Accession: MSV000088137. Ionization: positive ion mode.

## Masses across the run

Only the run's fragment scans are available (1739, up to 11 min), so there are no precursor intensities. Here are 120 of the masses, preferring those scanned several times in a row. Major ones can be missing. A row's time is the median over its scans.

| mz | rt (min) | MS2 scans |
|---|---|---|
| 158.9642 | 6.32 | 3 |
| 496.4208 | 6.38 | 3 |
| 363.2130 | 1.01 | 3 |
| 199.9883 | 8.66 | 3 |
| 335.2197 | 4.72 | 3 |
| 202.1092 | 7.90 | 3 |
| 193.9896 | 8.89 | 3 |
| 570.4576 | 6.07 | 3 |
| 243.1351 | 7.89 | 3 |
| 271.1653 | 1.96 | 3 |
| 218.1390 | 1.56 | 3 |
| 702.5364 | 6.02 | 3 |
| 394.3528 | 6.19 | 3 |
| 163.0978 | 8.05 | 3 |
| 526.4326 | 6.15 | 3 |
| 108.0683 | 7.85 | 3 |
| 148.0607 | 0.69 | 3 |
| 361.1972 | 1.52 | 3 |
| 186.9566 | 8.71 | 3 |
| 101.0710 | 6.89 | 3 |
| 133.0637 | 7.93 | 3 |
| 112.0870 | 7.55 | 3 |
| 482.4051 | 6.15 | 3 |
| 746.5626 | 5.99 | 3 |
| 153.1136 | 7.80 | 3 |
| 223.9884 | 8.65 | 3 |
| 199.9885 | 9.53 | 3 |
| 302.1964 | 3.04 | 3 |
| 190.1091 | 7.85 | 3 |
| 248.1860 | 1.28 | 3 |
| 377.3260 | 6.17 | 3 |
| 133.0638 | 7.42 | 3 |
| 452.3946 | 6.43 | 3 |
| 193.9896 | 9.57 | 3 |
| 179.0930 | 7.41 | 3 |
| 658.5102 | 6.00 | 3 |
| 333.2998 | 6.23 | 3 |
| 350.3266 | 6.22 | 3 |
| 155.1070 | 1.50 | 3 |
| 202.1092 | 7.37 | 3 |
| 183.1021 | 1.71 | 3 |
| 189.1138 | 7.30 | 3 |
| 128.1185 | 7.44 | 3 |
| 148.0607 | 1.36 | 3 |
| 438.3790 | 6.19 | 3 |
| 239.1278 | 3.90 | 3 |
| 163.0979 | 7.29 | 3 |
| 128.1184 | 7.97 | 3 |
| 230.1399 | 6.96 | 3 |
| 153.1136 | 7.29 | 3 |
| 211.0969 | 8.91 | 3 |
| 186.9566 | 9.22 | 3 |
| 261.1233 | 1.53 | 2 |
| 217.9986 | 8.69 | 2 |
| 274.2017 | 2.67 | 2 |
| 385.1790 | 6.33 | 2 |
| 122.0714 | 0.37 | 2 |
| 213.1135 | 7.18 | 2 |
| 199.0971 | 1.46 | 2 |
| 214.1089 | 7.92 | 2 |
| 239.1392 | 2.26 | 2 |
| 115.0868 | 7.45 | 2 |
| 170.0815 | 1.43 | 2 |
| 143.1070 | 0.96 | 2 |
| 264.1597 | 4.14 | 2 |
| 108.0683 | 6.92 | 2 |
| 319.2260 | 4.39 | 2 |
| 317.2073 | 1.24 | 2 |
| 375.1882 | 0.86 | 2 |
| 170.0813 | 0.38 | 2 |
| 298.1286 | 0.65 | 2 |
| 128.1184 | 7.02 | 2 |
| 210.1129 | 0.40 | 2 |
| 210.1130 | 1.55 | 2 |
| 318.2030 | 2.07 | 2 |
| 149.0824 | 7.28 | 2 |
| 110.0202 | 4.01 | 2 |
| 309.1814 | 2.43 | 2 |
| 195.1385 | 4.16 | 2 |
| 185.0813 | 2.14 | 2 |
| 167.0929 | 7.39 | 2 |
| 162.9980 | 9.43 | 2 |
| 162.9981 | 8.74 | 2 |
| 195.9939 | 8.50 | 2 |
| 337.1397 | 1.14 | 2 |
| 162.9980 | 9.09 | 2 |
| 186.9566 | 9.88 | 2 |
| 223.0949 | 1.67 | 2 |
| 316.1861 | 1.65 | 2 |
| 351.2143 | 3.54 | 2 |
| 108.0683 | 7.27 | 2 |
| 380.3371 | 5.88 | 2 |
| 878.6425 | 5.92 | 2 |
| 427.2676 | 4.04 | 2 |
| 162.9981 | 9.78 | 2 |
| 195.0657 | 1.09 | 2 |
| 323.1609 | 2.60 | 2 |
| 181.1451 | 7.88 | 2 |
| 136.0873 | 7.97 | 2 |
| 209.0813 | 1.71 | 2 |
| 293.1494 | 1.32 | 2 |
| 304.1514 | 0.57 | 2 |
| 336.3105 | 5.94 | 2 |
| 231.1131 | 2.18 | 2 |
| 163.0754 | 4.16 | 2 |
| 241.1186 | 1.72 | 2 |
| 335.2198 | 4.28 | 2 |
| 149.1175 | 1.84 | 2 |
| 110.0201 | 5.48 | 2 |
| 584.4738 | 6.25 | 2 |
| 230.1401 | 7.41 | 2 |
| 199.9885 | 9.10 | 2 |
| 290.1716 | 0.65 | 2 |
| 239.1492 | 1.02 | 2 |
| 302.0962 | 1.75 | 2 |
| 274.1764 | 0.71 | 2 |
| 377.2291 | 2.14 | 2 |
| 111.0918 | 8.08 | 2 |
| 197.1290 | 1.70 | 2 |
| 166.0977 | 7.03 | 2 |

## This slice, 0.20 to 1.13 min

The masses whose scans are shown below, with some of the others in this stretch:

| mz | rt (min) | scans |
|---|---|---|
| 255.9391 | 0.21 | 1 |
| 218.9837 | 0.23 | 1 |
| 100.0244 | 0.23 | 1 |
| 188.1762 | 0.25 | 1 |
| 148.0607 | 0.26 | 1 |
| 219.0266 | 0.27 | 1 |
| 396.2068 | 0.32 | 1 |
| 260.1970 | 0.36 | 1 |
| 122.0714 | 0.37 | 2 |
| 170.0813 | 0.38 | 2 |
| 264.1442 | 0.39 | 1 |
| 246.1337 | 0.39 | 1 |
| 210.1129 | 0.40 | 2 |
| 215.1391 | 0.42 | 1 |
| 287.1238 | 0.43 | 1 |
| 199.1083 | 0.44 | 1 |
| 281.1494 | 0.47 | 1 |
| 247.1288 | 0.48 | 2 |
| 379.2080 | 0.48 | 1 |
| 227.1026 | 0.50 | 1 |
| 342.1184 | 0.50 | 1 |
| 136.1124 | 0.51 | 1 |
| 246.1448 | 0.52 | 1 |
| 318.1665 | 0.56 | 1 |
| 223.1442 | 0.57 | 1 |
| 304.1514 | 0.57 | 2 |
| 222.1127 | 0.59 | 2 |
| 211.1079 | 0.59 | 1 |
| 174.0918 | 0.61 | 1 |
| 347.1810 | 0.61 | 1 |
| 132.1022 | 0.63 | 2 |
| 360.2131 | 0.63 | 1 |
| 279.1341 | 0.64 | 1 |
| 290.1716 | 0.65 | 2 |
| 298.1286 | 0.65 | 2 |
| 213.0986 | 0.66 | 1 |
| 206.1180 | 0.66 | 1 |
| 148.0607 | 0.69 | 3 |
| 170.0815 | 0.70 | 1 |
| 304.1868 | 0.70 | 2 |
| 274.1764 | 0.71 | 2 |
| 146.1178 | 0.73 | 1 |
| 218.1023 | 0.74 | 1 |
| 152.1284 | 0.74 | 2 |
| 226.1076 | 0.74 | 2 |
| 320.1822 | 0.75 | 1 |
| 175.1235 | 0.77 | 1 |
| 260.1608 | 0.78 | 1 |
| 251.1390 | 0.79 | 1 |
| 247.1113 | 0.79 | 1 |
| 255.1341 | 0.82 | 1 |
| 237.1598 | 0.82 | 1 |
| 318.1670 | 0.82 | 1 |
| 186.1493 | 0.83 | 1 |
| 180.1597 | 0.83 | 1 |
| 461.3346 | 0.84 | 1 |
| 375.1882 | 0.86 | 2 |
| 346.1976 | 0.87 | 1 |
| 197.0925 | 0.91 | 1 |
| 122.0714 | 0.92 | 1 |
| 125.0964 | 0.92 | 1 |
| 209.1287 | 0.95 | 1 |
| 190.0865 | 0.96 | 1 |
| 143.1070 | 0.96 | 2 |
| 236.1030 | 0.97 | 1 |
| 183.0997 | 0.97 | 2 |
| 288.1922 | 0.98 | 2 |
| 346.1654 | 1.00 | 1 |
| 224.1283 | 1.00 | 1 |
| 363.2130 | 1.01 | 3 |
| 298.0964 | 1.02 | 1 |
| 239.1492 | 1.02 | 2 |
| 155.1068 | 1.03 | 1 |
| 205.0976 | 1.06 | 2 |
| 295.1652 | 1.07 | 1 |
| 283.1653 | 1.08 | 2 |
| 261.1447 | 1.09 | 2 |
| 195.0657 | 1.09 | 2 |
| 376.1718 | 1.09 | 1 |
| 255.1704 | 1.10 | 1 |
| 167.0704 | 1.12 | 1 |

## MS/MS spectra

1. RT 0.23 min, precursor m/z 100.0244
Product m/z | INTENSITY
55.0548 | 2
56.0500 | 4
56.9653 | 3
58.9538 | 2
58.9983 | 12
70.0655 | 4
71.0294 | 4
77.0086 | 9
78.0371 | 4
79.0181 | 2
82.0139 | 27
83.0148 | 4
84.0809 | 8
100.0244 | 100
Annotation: Probably not a sample metabolite as such: magnesium adduct ion, MgC2H6NO2+. (p = 0.65)

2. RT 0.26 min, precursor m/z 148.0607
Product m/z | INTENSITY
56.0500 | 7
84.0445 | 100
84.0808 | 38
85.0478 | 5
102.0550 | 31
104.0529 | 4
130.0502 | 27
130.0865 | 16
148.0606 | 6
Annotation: Level 3: C5H9NO4 | [M+H]+ | glutamic acid or isomer | NC(CCC(=O)O)C(=O)O. Belongs to Organic acids and derivatives > Carboxylic acids and derivatives.
Fragment ions: 56.0500: C3H6N+ (C2H4O4 lost) | 84.0445: C4H6NO+ (CH2O2 + H2O lost) | 102.0550: C4H8NO2+ (CH2O2 lost) | 130.0502: C5H8NO3+ (H2O lost) | 148.0606: precursor

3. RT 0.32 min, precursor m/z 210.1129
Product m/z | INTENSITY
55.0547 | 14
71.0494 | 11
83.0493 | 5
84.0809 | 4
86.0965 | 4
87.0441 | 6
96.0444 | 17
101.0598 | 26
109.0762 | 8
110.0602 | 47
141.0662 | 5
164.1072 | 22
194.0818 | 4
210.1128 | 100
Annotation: Ion formula C11H16NO3+; adduct and structure open. (p = 0.99).
Fragment ions: 55.0547: C4H7+ | 71.0494: C4H7O+ | 83.0493: C5H7O+ | 84.0809: C5H10N+ | 86.0965: C5H12N+ | 87.0441: C4H7O2+ | 96.0444: C5H6NO+ | 101.0598: C5H9O2+ | 110.0602: C6H8NO+ | 164.1072: C10H14NO+ (CH2O2 lost) | 194.0818: C10H12NO3+ (CH4 lost) | 210.1128: precursor

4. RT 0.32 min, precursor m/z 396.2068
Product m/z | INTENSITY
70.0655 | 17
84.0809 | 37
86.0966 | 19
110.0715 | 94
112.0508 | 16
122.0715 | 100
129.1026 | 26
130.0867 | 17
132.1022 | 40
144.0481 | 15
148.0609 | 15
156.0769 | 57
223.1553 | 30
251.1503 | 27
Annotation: Low-mass fragments fit 156.0769 C6H10N3O2+, 148.0609 C5H10NO4+, 132.1022 C6H14NO2+, 130.0867 C6H12NO2+, 129.1026 C6H13N2O+, 122.0715 C6H8N3+, 112.0508 C4H6N3O+, 110.0715 C5H8N3+, 86.0966 C5H12N+, 84.0809 C5H10N+, 70.0655 C4H8N+. Formula candidates: C18H30N5O3S+ 0.35. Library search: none.

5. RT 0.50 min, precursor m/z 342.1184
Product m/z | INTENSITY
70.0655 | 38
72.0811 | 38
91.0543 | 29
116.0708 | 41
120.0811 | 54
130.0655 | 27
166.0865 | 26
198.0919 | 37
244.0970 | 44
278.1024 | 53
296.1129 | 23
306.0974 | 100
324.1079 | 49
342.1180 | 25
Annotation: Ion C15H20NO8+, likely [M+H]+ of C15H19NO8; structure open. (p = 0.96). Likely class: Carboxylic acids and derivatives.
Fragment ions: 70.0655: C4H8N+ | 72.0811: C4H10N+ | 91.0543: C7H7+ | 116.0708: C5H10NO2+ | 120.0811: C8H10N+ | 130.0655: C9H8N+ | 166.0865: C9H12NO2+ | 198.0919: C13H12NO+ | 244.0970: C14H14NO3+ | 278.1024: C14H16NO5+ (CH2O2 + H2O lost) | 296.1129: C14H18NO6+ (CH2O2 lost) | 306.0974: C15H16NO6+ (2 H2O lost) | 324.1079: C15H18NO7+ (H2O lost) | 342.1180: precursor
Chance of each structure for C15H19NO8 [M+H]+: 0.15 O=C(O)C(Cc1ccccc1)NC(=O)C1OC(O)C(O)C(O)C1O (in silico) | 0.05 O=C(O)C(Cc1ccccc1)NCC(=O)C(O)C(O)C(O)C(=O)O | 0.80 not listed

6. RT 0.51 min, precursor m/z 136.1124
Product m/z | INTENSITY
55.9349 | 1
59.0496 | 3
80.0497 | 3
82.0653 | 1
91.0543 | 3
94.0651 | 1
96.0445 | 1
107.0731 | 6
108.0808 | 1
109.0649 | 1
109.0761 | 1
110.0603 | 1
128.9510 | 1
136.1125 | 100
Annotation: Ion formula C9H14N+; adduct and structure open. (p = 0.98).
Fragment ions: 80.0497: C5H6N+ (C4H8 lost) | 82.0653: C5H8N+ (C4H6 lost) | 91.0543: C7H7+ (C2H7N lost) | 94.0651: C6H8N+ (C3H6 lost) | 107.0731: C7H9N+• | 108.0808: C7H10N+ (C2H4 lost) | 136.1125: precursor

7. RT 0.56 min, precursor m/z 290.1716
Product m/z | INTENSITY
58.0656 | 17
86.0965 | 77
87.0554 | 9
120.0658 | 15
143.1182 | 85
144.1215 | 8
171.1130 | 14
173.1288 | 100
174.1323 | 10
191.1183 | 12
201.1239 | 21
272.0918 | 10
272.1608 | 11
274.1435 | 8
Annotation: Ion C12H24N3O5+, likely [M+H]+ of C12H23N3O5; structure open. (p = 0.96). Likely class: Carboxylic acids and derivatives.
Fragment ions: 58.0656: C3H8N+ | 86.0965: C5H12N+ | 87.0554: C3H7N2O+ | 120.0658: C4H10NO3+ | 143.1182: C7H15N2O+ | 171.1130: C8H15N2O2+ | 173.1288: C8H17N2O2+ | 191.1183: C11H15N2O+ | 201.1239: C9H17N2O3+ (C3H7NO2 lost) | 272.1608: C12H22N3O4+ (H2O lost)
Chance of each structure for C12H23N3O5 [M+H]+: 0.08 Leu-Ser-Ala, CC(C)CC(N)C(=O)NC(CO)C(=O)NC(C)C(=O)O | 0.07 Ser-Leu-Ala, CC(C)CC(NC(=O)C(N)CO)C(=O)NC(C)C(=O)O | 0.06 Gly-Leu-Thr, CC(C)CC(NC(=O)CN)C(=O)NC(C(=O)O)C(C)O | 0.79 not listed

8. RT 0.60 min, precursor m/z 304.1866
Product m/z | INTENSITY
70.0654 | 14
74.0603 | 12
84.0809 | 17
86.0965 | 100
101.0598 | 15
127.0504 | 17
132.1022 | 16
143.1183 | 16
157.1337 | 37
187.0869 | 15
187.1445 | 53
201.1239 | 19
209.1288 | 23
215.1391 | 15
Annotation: Ion C13H26N3O5+, likely [M+H]+ of C13H25N3O5; structure open. (p = 0.97).
Fragment ions: 70.0654: C4H8N+ | 74.0603: C3H8NO+ | 84.0809: C5H10N+ | 86.0965: C5H12N+ | 101.0598: C5H9O2+ | 127.0504: C5H7N2O2+ | 132.1022: C6H14NO2+ | 143.1183: C7H15N2O+ | 157.1337: C8H17N2O+ | 187.0869: C11H11N2O+ | 187.1445: C9H19N2O2+ | 201.1239: C9H17N2O3+ | 209.1288: C11H17N2O2+ | 215.1391: C10H19N2O3+ (C3H7NO2 lost)

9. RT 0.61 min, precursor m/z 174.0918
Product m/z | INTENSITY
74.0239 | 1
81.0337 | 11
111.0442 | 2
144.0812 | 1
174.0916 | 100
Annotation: Ion formula C11H12NO+; adduct and structure open. (p = 0.96).
Fragment ions: 81.0337: C5H5O+ (C6H7N lost) | 144.0812: C10H10N+ (CH2O lost) | 174.0916: precursor

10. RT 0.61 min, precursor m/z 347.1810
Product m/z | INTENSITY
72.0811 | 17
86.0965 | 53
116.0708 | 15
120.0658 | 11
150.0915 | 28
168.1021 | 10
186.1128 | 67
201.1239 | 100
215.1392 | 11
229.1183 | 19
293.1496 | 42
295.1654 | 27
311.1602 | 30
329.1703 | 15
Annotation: Ion C15H27N2O7+, likely [M+H]+ of C15H26N2O7; structure open. (p = 0.71).
Fragment ions: 72.0811: C4H10N+ | 86.0965: C5H12N+ | 116.0708: C5H10NO2+ | 120.0658: C4H10NO3+ | 150.0915: C9H12NO+ | 168.1021: C9H14NO2+ | 186.1128: C9H16NO3+ | 201.1239: C9H17N2O3+ | 215.1392: C10H19N2O3+ | 229.1183: C10H17N2O4+ | 293.1496: C15H21N2O4+ (3 H2O lost) | 311.1602: C15H23N2O5+ (2 H2O lost) | 329.1703: C15H25N2O6+ (H2O lost)

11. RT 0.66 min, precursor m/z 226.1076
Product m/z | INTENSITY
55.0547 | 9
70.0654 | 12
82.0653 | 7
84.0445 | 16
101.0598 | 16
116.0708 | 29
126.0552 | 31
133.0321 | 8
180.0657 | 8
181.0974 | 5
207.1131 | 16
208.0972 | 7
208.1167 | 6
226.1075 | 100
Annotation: Ion formula C11H16NO4+; adduct and structure open. (p = 0.98).
Fragment ions: 55.0547: C4H7+ | 70.0654: C4H8N+ | 82.0653: C5H8N+ | 84.0445: C4H6NO+ | 101.0598: C5H9O2+ | 116.0708: C5H10NO2+ | 126.0552: C6H8NO2+ | 180.0657: C9H10NO3+ (C2H6O lost) | 208.0972: C11H14NO3+ (H2O lost) | 226.1075: precursor

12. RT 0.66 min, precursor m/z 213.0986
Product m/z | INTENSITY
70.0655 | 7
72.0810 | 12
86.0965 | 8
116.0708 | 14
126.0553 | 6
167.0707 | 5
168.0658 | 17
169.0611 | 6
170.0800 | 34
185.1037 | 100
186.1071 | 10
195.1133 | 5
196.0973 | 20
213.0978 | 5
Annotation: Ion C8H13N4O3+, likely [M+H]+ of C8H12N4O3; structure open. (p = 0.91).
Fragment ions: 70.0655: C4H8N+ | 72.0810: C4H10N+ | 86.0965: C5H12N+ | 116.0708: C5H10NO2+ (C3H3N3O lost) | 126.0553: C6H8NO2+ (C2H5N3O lost) | 169.0611: C7H9N2O3+ (CH4N2 lost) | 170.0800: C6H10N4O2+• | 185.1037: C7H13N4O2+ (CO lost) | 213.0978: precursor
Chance of each structure for C8H12N4O3 [M+H]+: 0.48 CN(C=O)c1c(N)n(C)c(=O)n(C)c1=O | 0.52 not listed

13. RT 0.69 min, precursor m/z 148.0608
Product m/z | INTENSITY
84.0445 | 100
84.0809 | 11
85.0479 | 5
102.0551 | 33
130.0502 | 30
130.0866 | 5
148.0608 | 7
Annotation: [M+H]+ of glutamic acid (C5H9NO4); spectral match. C(N)(CCC(=O)O)C(=O)O. Compound class: Organic acids and derivatives > Carboxylic acids and derivatives.
Fragment ions: 84.0445: C4H6NO+ (CH2O2 + H2O lost) | 102.0551: C4H8NO2+ (CH2O2 lost) | 130.0502: C5H8NO3+ (H2O lost) | 148.0608: precursor

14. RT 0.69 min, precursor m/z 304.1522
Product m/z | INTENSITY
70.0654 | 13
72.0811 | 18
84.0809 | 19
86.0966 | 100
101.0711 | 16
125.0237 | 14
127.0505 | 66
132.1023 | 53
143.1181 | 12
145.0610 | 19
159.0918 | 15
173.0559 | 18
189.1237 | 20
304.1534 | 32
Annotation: Ion C12H22N3O6+, likely [M+H]+ of C12H21N3O6; structure open. (p = 0.96).
Fragment ions: 70.0654: C4H8N+ | 72.0811: C4H10N+ | 84.0809: C5H10N+ | 86.0966: C5H12N+ | 101.0711: C4H9N2O+ | 125.0237: C6H5O3+ | 127.0505: C5H7N2O2+ | 132.1023: C6H14NO2+ | 143.1181: C7H15N2O+ | 145.0610: C5H9N2O3+ | 159.0918: C10H11N2+ | 173.0559: C6H9N2O4+ | 189.1237: C8H17N2O3+ | 304.1534: precursor
Chance of each structure for C12H21N3O6 [M+H]+: 0.14 Gly-Asp-Ile, CCC(C)C(NC(=O)C(CC(=O)O)NC(=O)CN)C(=O)O | 0.07 Gly-Asp-Leu, CC(C)CC(NC(=O)C(CC(=O)O)NC(=O)CN)C(=O)O | 0.04 Asp-Gly-Leu, CC(C)CC(NC(=O)CNC(=O)C(N)CC(=O)O)C(=O)O | 0.75 not listed

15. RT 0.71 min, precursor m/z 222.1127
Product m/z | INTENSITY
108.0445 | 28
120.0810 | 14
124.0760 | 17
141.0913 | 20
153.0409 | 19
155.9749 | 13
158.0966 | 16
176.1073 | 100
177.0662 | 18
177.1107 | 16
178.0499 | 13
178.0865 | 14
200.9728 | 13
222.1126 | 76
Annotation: Ion C12H16NO3+, likely [M+H]+ of C12H15NO3; structure open. (p = 0.90).
Fragment ions: 108.0445: C6H6NO+ | 120.0810: C8H10N+ | 124.0760: C7H10NO+ (C5H6O2 lost) | 141.0913: C8H13O2+ (C4H3NO lost) | 158.0966: C11H12N+ (CH2O2 + H2O lost) | 176.1073: C11H14NO+ (CH2O2 lost) | 178.0499: C9H8NO3+ (C3H8 lost) | 178.0865: C10H12NO2+ (C2H4O lost) | 222.1126: precursor
Chance of each structure for C12H15NO3 [M+H]+: 0.10 2-(2-oxopropylamino)-3-phenylpropanoic acid, CC(=O)CNC(Cc1ccccc1)C(=O)O | 0.05 2-(cyclopropylamino)-3-(4-hydroxyphenyl)propanoic acid, O=C(O)C(Cc1ccc(O)cc1)NC1CC1 | 0.85 not listed

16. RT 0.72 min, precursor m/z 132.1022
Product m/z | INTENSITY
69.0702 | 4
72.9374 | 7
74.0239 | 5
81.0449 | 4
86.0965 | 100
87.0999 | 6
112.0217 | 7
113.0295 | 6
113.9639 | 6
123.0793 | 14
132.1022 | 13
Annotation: Ion formula C6H14NO2+; adduct and structure open. (p = 1.00). Likely class: Carboxylic acids and derivatives. Possibly formed in the source.
Fragment ions: 69.0702: C5H9+ (CH5NO2 lost) | 74.0239: C2H4NO2+ (C4H10 lost) | 86.0965: C5H12N+ (CH2O2 lost) | 132.1022: precursor

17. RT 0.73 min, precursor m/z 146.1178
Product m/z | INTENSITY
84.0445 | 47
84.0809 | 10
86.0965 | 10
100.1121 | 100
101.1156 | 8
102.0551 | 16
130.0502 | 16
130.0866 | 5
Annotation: Level 3: related to the [M+H]+ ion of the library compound, CC(O)CNC(C)C(=O)O, with +CH2 -O (-1.9793 Da). Likely C7H15NO2, observed as [M+H]+. The scaffold is a hypothesis.
Fragment ions: 84.0445: C4H6NO+ | 84.0809: C5H10N+ (C2H6O2 lost) | 86.0965: C5H12N+ (C2H4O2 lost) | 100.1121: C6H14N+ (CH2O2 lost) | 102.0551: C4H8NO2+ (C3H8 lost) | 130.0866: C6H12NO2+ (CH4 lost)

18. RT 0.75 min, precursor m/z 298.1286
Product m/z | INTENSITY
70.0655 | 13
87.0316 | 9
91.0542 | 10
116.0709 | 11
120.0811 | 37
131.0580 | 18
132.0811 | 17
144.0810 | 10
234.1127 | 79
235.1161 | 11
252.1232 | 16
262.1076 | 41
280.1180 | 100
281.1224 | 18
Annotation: Ion C14H20NO6+, likely [M+H]+ of C14H19NO6; structure open. (p = 0.95). Likely class: Carboxylic acids and derivatives.
Fragment ions: 70.0655: C4H8N+ | 91.0542: C7H7+ | 116.0709: C5H10NO2+ | 120.0811: C8H10N+ | 132.0811: C9H10N+ | 144.0810: C10H10N+ | 234.1127: C13H16NO3+ (CH2O2 + H2O lost) | 252.1232: C13H18NO4+ (CH2O2 lost) | 262.1076: C14H16NO4+ (2 H2O lost) | 280.1180: C14H18NO5+ (H2O lost)
Chance of each structure for C14H19NO6 [M+H]+: 0.24 O=C(O)C(Cc1ccccc1)NCC1(O)OCC(O)C1O | 0.19 O=C(O)C(Cc1ccccc1)NCC(=O)C(O)C(O)CO | 0.57 not listed

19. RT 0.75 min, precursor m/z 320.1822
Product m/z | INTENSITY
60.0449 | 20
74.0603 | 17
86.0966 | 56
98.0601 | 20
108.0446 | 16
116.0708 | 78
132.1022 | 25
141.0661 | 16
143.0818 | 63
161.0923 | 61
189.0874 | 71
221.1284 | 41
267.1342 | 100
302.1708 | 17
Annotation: Ion C13H26N3O6+, likely [M+H]+ of C13H25N3O6; structure open. (p = 0.98). Likely class: Carboxylic acids and derivatives.
Fragment ions: 60.0449: C2H6NO+ | 74.0603: C3H8NO+ | 86.0966: C5H12N+ | 98.0601: C5H8NO+ | 108.0446: C6H6NO+ | 116.0708: C5H10NO2+ | 132.1022: C6H14NO2+ | 141.0661: C6H9N2O2+ | 143.0818: C6H11N2O2+ | 161.0923: C6H13N2O3+ | 189.0874: C7H13N2O4+ | 221.1284: C12H17N2O2+ | 267.1342: C13H19N2O4+ (2 H2O + NH3 lost) | 302.1708: C13H24N3O5+ (H2O lost)
Chance of each structure for C13H25N3O6 [M+H]+: 0.08 Ser-Thr-Ile, CCC(C)C(NC(=O)C(NC(=O)C(N)CO)C(C)O)C(=O)O | 0.06 Ser-Thr-Leu, CC(C)CC(NC(=O)C(NC(=O)C(N)CO)C(C)O)C(=O)O | 0.86 not listed

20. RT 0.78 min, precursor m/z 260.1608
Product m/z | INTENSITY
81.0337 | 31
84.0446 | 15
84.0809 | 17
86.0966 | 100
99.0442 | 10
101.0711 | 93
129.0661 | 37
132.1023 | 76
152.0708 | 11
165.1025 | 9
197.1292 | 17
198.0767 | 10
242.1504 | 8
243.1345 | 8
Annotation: Ion C11H22N3O4+, likely [M+H]+ of C11H21N3O4; structure open. (p = 0.96). Likely class: Carboxylic acids and derivatives.
Fragment ions: 81.0337: C5H5O+ | 84.0446: C4H6NO+ | 84.0809: C5H10N+ | 86.0966: C5H12N+ | 99.0442: C5H7O2+ | 101.0711: C4H9N2O+ | 129.0661: C5H9N2O2+ | 132.1023: C6H14NO2+ | 152.0708: C8H10NO2+ | 165.1025: C9H13N2O+ | 197.1292: C10H17N2O2+ (CH5NO2 lost) | 242.1504: C11H20N3O3+ (H2O lost) | 243.1345: C11H19N2O4+ (NH3 lost)

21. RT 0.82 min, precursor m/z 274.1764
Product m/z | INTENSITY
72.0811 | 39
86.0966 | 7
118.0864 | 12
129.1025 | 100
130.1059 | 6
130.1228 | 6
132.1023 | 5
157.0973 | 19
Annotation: Ion C12H24N3O4+, likely [M+H]+ of C12H23N3O4; structure open. (p = 0.96).
Fragment ions: 72.0811: C4H10N+ | 86.0966: C5H12N+ | 118.0864: C5H12NO2+ | 129.1025: C6H13N2O+ | 130.1228: C7H16NO+ | 132.1023: C6H14NO2+ | 157.0973: C7H13N2O2+
Chance of each structure for C12H23N3O4 [M+H]+: 0.45 Gly-Val-Val, CC(C)C(NC(=O)C(NC(=O)CN)C(C)C)C(=O)O | 0.05 Val-Gly-Val, CC(C)C(N)C(=O)NCC(=O)NC(C(=O)O)C(C)C | 0.50 not listed

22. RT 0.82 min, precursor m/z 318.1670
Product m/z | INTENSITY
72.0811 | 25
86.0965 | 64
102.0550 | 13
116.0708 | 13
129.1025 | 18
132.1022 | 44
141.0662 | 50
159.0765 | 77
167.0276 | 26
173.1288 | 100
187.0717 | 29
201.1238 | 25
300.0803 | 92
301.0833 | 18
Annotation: Ion C13H24N3O6+, likely [M+H]+ of C13H23N3O6; structure open. (p = 0.93).
Fragment ions: 72.0811: C4H10N+ | 86.0965: C5H12N+ | 102.0550: C4H8NO2+ | 116.0708: C5H10NO2+ | 129.1025: C6H13N2O+ | 132.1022: C6H14NO2+ | 141.0662: C6H9N2O2+ | 159.0765: C6H11N2O3+ | 173.1288: C8H17N2O2+ | 187.0717: C7H11N2O4+ | 201.1238: C9H17N2O3+

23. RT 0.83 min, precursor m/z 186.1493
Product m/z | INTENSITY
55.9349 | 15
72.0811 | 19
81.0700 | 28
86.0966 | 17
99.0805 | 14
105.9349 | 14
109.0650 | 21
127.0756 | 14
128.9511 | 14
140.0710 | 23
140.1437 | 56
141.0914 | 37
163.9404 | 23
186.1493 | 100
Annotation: Ion C10H20NO2+, likely [M+H]+ of C10H19NO2; structure open. (p = 0.94). Likely class: Carboxylic acids and derivatives.
Fragment ions: 72.0811: C4H10N+ | 81.0700: C6H9+ | 86.0966: C5H12N+ | 99.0805: C6H11O+ (C4H9NO lost) | 109.0650: C7H9O+ | 127.0756: C7H11O2+ (C3H9N lost) | 140.1437: C9H18N+ (CH2O2 lost) | 141.0914: C8H13O2+ (C2H7N lost) | 186.1493: precursor

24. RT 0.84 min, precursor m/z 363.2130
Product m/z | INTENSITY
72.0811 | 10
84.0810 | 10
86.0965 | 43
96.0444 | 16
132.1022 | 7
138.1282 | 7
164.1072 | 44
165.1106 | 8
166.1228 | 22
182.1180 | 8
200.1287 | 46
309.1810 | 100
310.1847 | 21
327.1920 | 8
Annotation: Ion C16H31N2O7+, likely [M+H]+ of C16H30N2O7; structure open. (p = 0.97).
Fragment ions: 72.0811: C4H10N+ | 84.0810: C5H10N+ | 86.0965: C5H12N+ | 96.0444: C5H6NO+ | 132.1022: C6H14NO2+ | 138.1282: C9H16N+ | 164.1072: C10H14NO+ | 166.1228: C10H16NO+ | 182.1180: C10H16NO2+ | 200.1287: C10H18NO3+ | 309.1810: C16H25N2O4+ (3 H2O lost) | 327.1920: C16H27N2O5+ (2 H2O lost)

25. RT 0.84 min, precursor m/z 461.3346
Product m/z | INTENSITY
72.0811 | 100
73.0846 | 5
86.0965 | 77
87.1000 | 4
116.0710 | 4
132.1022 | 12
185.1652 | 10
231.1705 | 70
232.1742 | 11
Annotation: Ion formula C22H45N4O6+; adduct and structure open. (p = 0.98). Likely class: Carboxylic acids and derivatives.
Fragment ions: 72.0811: C4H10N+ | 86.0965: C5H12N+ | 116.0710: C5H10NO2+ | 132.1022: C6H14NO2+ | 185.1652: C10H21N2O+ | 231.1705: C11H23N2O3+

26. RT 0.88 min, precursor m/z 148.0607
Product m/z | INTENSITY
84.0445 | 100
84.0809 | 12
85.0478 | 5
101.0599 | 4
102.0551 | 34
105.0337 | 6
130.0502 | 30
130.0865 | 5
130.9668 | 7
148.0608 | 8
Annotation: [M+H]+ of C5H9NO4. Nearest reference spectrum glutamic acid, NC(CCC(=O)O)C(=O)O; the fit is partial, so an isomer is as likely. Belongs to Organic acids and derivatives > Carboxylic acids and derivatives.
Fragment ions: 84.0445: C4H6NO+ (CH2O2 + H2O lost) | 102.0551: C4H8NO2+ (CH2O2 lost) | 130.0502: C5H8NO3+ (H2O lost) | 148.0608: precursor

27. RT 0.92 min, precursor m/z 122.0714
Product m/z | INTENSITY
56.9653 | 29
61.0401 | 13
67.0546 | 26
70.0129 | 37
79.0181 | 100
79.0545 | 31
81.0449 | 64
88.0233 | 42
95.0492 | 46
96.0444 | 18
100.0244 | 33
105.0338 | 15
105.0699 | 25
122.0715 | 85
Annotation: Ion formula C6H8N3+; adduct and structure open. Possibly formed in the source.

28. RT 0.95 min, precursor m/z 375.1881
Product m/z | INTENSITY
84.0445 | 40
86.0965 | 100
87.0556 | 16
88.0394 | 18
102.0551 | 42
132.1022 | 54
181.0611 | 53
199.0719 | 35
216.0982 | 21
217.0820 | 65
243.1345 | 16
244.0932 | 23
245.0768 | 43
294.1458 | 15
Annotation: Ion C15H27N4O7+, likely [M+H]+ of C15H26N4O7; structure open. (p = 0.98).
Fragment ions: 84.0445: C4H6NO+ | 86.0965: C5H12N+ | 87.0556: C3H7N2O+ | 88.0394: C3H6NO2+ | 102.0551: C4H8NO2+ | 132.1022: C6H14NO2+ | 181.0611: C8H9N2O3+ | 199.0719: C8H11N2O4+ | 216.0982: C8H14N3O4+ | 217.0820: C8H13N2O5+ | 243.1345: C11H19N2O4+ | 244.0932: C9H14N3O5+ | 245.0768: C9H13N2O6+ | 294.1458: C14H20N3O4+
Chance of each structure for C15H26N4O7 [M+H]+: 0.09 Asn-Glu-Ile, CCC(C)C(NC(=O)C(CCC(=O)O)NC(=O)C(N)CC(N)=O)C(=O)O | 0.06 Asn-Glu-Leu, CC(C)CC(NC(=O)C(CCC(=O)O)NC(=O)C(N)CC(N)=O)C(=O)O | 0.85 not listed

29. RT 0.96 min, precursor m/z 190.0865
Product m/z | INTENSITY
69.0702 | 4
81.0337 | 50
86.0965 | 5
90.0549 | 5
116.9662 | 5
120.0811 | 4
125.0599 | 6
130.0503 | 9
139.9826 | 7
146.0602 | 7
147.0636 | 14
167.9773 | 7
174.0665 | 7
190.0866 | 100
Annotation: Ion C11H12NO2+, likely [M+H]+ of C11H11NO2; structure open. (p = 0.83).
Fragment ions: 69.0702: C5H9+ | 81.0337: C5H5O+ | 90.0549: C3H8NO2+ | 120.0811: C8H10N+ (C3H2O2 lost) | 125.0599: C7H9O2+ (C4H3N lost) | 146.0602: C9H8NO+ (C2H4O lost) | 190.0866: precursor

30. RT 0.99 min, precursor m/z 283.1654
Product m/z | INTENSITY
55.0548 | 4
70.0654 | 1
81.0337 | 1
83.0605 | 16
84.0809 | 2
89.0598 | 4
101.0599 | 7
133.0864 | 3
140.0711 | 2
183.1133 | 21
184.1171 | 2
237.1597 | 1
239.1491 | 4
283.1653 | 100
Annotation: Tentative composition C14H23N2O4+. Another ion of the same compound would help confirm this. (p = 0.80).
Fragment ions: 55.0548: C4H7+ | 70.0654: C4H8N+ | 81.0337: C5H5O+ | 83.0605: C4H7N2+ | 84.0809: C5H10N+ | 101.0599: C5H9O2+ | 140.0711: C7H10NO2+ | 183.1133: C9H15N2O2+ | 237.1597: C13H21N2O2+ (CH2O2 lost) | 283.1653: precursor

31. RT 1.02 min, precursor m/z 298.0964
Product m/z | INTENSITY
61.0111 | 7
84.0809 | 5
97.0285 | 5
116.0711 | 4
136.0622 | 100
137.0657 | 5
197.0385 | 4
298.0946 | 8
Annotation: Level 3: C11H15N5O3S | [M+H]+ | 5'-methylthioadenosine or isomer | CSCC1OC(n2cnc3c(N)ncnc32)C(O)C1O. Compound class: Nucleosides, nucleotides, and analogues / 5-deoxyribonucleosides.
Fragment ions: 61.0111: C2H5S+ | 97.0285: C5H5O2+ | 136.0622: C5H6N5+ | 298.0946: precursor

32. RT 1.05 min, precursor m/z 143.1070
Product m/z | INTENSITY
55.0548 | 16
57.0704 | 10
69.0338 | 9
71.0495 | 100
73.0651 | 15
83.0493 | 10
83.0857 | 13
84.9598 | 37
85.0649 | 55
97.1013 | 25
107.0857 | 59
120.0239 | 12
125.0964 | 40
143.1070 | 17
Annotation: Ion C8H15O2+, likely [M+H]+ of C8H14O2; structure open. (p = 0.88).
Fragment ions: 55.0548: C4H7+ (C4H8O2 lost) | 57.0704: C4H9+ (C4H6O2 lost) | 69.0338: C4H5O+ (C4H10O lost) | 71.0495: C4H7O+ (C4H8O lost) | 73.0651: C4H9O+ (C4H6O lost) | 83.0493: C5H7O+ (C3H8O lost) | 83.0857: C6H11+ (C2H4O2 lost) | 85.0649: C5H9O+ (C3H6O lost) | 97.1013: C7H13+ (CH2O2 lost) | 107.0857: C8H11+ (2 H2O lost) | 125.0964: C8H13O+ (H2O lost) | 143.1070: precursor

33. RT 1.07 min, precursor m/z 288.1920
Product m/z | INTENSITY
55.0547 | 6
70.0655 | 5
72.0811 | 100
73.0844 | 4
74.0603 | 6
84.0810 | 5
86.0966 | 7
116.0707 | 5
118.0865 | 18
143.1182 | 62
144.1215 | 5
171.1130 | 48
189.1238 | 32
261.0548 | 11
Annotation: Ion C13H26N3O4+, likely [M+H]+ of C13H25N3O4; structure open. (p = 0.96).
Fragment ions: 55.0547: C4H7+ | 70.0655: C4H8N+ | 72.0811: C4H10N+ | 74.0603: C3H8NO+ | 84.0810: C5H10N+ | 86.0966: C5H12N+ | 116.0707: C5H10NO2+ | 118.0865: C5H12NO2+ | 143.1182: C7H15N2O+ | 171.1130: C8H15N2O2+ | 189.1238: C8H17N2O3+ (C5H9NO lost)
Chance of each structure for C13H25N3O4 [M+H]+: 0.35 Ala-Val-Val, CC(N)C(=O)NC(C(=O)NC(C(=O)O)C(C)C)C(C)C | 0.04 Val-Ala-Val, CC(NC(=O)C(N)C(C)C)C(=O)NC(C(=O)O)C(C)C | 0.61 not listed

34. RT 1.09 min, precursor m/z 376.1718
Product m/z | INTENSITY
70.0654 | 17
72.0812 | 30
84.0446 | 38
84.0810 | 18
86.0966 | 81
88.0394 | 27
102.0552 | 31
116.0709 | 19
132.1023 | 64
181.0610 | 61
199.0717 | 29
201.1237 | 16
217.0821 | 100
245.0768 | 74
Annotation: Ion C15H26N3O8+, likely [M+H]+ of C15H25N3O8; structure open. (p = 0.96). Likely class: Polypeptides.
Fragment ions: 70.0654: C4H8N+ | 72.0812: C4H10N+ | 84.0446: C4H6NO+ | 84.0810: C5H10N+ | 86.0966: C5H12N+ | 88.0394: C3H6NO2+ | 102.0552: C4H8NO2+ | 116.0709: C5H10NO2+ | 132.1023: C6H14NO2+ | 181.0610: C8H9N2O3+ | 199.0717: C8H11N2O4+ | 201.1237: C9H17N2O3+ | 217.0821: C8H13N2O5+ | 245.0768: C9H13N2O6+
Chance of each structure for C15H25N3O8 [M+H]+: 0.10 Asp-Glu-Leu, CC(C)CC(NC(=O)C(CCC(=O)O)NC(=O)C(N)CC(=O)O)C(=O)O | 0.07 Asp-Glu-Ile, CCC(C)C(NC(=O)C(CCC(=O)O)NC(=O)C(N)CC(=O)O)C(=O)O | 0.04 Glu-Asp-Ile, CCC(C)C(NC(=O)C(CC(=O)O)NC(=O)C(N)CCC(=O)O)C(=O)O | 0.79 not listed

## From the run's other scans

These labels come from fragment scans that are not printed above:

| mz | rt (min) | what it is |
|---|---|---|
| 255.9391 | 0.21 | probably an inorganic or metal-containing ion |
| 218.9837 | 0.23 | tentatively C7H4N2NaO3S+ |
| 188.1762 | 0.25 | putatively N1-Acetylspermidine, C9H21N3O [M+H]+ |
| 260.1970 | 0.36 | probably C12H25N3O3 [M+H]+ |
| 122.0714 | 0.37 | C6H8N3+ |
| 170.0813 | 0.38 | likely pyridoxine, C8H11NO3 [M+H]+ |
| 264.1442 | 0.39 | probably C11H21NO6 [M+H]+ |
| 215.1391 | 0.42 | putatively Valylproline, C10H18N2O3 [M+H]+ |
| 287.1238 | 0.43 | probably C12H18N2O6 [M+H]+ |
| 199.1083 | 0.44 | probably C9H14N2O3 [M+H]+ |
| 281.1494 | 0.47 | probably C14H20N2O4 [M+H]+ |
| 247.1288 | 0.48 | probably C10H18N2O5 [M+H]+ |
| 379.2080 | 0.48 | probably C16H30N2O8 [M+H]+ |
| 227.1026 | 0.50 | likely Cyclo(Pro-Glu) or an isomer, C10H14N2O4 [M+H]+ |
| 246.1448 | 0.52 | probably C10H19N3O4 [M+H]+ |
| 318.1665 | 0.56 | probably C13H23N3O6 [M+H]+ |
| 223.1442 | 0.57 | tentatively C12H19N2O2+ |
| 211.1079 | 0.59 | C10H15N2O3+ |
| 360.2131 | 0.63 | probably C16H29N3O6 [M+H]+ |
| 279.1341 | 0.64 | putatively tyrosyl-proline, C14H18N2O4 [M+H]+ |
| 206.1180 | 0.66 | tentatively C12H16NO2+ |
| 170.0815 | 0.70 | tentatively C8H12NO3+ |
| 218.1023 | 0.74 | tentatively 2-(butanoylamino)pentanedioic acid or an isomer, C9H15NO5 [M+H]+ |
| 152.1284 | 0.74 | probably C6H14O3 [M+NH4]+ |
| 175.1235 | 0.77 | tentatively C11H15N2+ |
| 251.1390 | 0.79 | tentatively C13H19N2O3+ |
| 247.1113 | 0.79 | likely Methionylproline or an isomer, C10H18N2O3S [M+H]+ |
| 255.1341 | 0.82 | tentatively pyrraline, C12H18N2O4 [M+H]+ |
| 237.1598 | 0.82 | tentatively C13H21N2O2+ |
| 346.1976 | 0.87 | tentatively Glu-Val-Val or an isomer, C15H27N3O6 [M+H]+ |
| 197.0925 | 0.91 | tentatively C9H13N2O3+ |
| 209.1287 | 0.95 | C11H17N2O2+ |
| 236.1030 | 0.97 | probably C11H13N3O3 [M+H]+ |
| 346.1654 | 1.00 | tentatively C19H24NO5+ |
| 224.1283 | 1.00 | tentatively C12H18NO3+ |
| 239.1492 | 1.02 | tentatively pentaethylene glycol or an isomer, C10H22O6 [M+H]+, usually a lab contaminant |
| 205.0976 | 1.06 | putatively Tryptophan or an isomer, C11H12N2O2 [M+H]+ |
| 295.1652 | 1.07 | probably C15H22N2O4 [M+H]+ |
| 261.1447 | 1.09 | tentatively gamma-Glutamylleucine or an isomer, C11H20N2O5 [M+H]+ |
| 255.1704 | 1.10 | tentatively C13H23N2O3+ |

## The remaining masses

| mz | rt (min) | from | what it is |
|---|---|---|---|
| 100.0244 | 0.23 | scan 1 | probably a magnesium adduct ion |
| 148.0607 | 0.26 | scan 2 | tentatively glutamic acid or an isomer, C5H9NO4 [M+H]+ |
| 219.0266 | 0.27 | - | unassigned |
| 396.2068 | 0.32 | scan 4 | unassigned |
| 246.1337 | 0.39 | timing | probably [M+H-H2O]+ of the molecule that gives 264.1442 (C11H21NO6) |
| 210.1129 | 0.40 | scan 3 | C11H16NO3+ |
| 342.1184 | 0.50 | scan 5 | probably C15H19NO8 [M+H]+ |
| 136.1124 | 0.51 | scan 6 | C9H14N+ |
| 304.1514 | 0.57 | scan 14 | probably C12H21N3O6 [M+H]+ |
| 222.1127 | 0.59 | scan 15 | probably C12H15NO3 [M+H]+ |
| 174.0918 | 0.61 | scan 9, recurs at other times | C11H12NO+ (perhaps background, or a peak's tail) |
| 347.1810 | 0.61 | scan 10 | probably C15H26N2O7 [M+H]+ |
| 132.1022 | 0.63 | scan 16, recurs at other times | C6H14NO2+ (perhaps background, or a peak's tail) |
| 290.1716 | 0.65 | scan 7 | probably C12H23N3O5 [M+H]+ |
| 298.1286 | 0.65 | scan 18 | probably C14H19NO6 [M+H]+ |
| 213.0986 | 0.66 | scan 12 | probably C8H12N4O3 [M+H]+ |
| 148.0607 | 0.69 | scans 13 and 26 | putatively glutamic acid, C5H9NO4 [M+H]+ |
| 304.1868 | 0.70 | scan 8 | probably C13H25N3O5 [M+H]+ |
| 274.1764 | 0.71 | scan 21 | probably C12H23N3O4 [M+H]+ |
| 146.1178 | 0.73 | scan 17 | probably C7H15NO2 [M+H]+ |
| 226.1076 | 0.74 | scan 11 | C11H16NO4+ |
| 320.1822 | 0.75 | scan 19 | probably C13H25N3O6 [M+H]+ |
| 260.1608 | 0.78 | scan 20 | probably C11H21N3O4 [M+H]+ |
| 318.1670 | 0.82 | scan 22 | probably C13H23N3O6 [M+H]+ |
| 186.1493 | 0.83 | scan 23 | probably C10H19NO2 [M+H]+ |
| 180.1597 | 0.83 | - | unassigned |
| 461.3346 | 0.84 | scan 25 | C22H45N4O6+ |
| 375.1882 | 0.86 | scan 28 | probably C15H26N4O7 [M+H]+ |
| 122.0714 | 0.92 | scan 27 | probably C6H8N3+ |
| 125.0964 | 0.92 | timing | probably [M+H-H2O]+ of the molecule that gives 143.1070 (C8H14O2) |
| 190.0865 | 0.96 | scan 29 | probably C11H11NO2 [M+H]+ |
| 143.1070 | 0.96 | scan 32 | probably C8H14O2 [M+H]+ |
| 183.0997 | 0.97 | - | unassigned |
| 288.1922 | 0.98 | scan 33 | probably C13H25N3O4 [M+H]+ |
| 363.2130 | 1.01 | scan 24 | probably C16H30N2O7 [M+H]+ |
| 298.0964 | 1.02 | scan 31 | tentatively 5'-methylthioadenosine or an isomer, C11H15N5O3S [M+H]+ |
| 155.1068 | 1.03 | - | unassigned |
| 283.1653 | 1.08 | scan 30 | tentatively C14H23N2O4+ |
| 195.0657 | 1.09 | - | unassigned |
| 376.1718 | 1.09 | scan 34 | probably C15H25N3O8 [M+H]+ |
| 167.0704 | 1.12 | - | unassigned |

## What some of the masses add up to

- At 0.39 min, 2 masses probably come from one molecule, C11H21NO6: 264.1442 [M+H]+ and 246.1337 [M+H-H2O]+.
- At 0.96 min, 2 masses probably come from one molecule, C8H14O2: 143.1070 [M+H]+ and 125.0964 [M+H-H2O]+.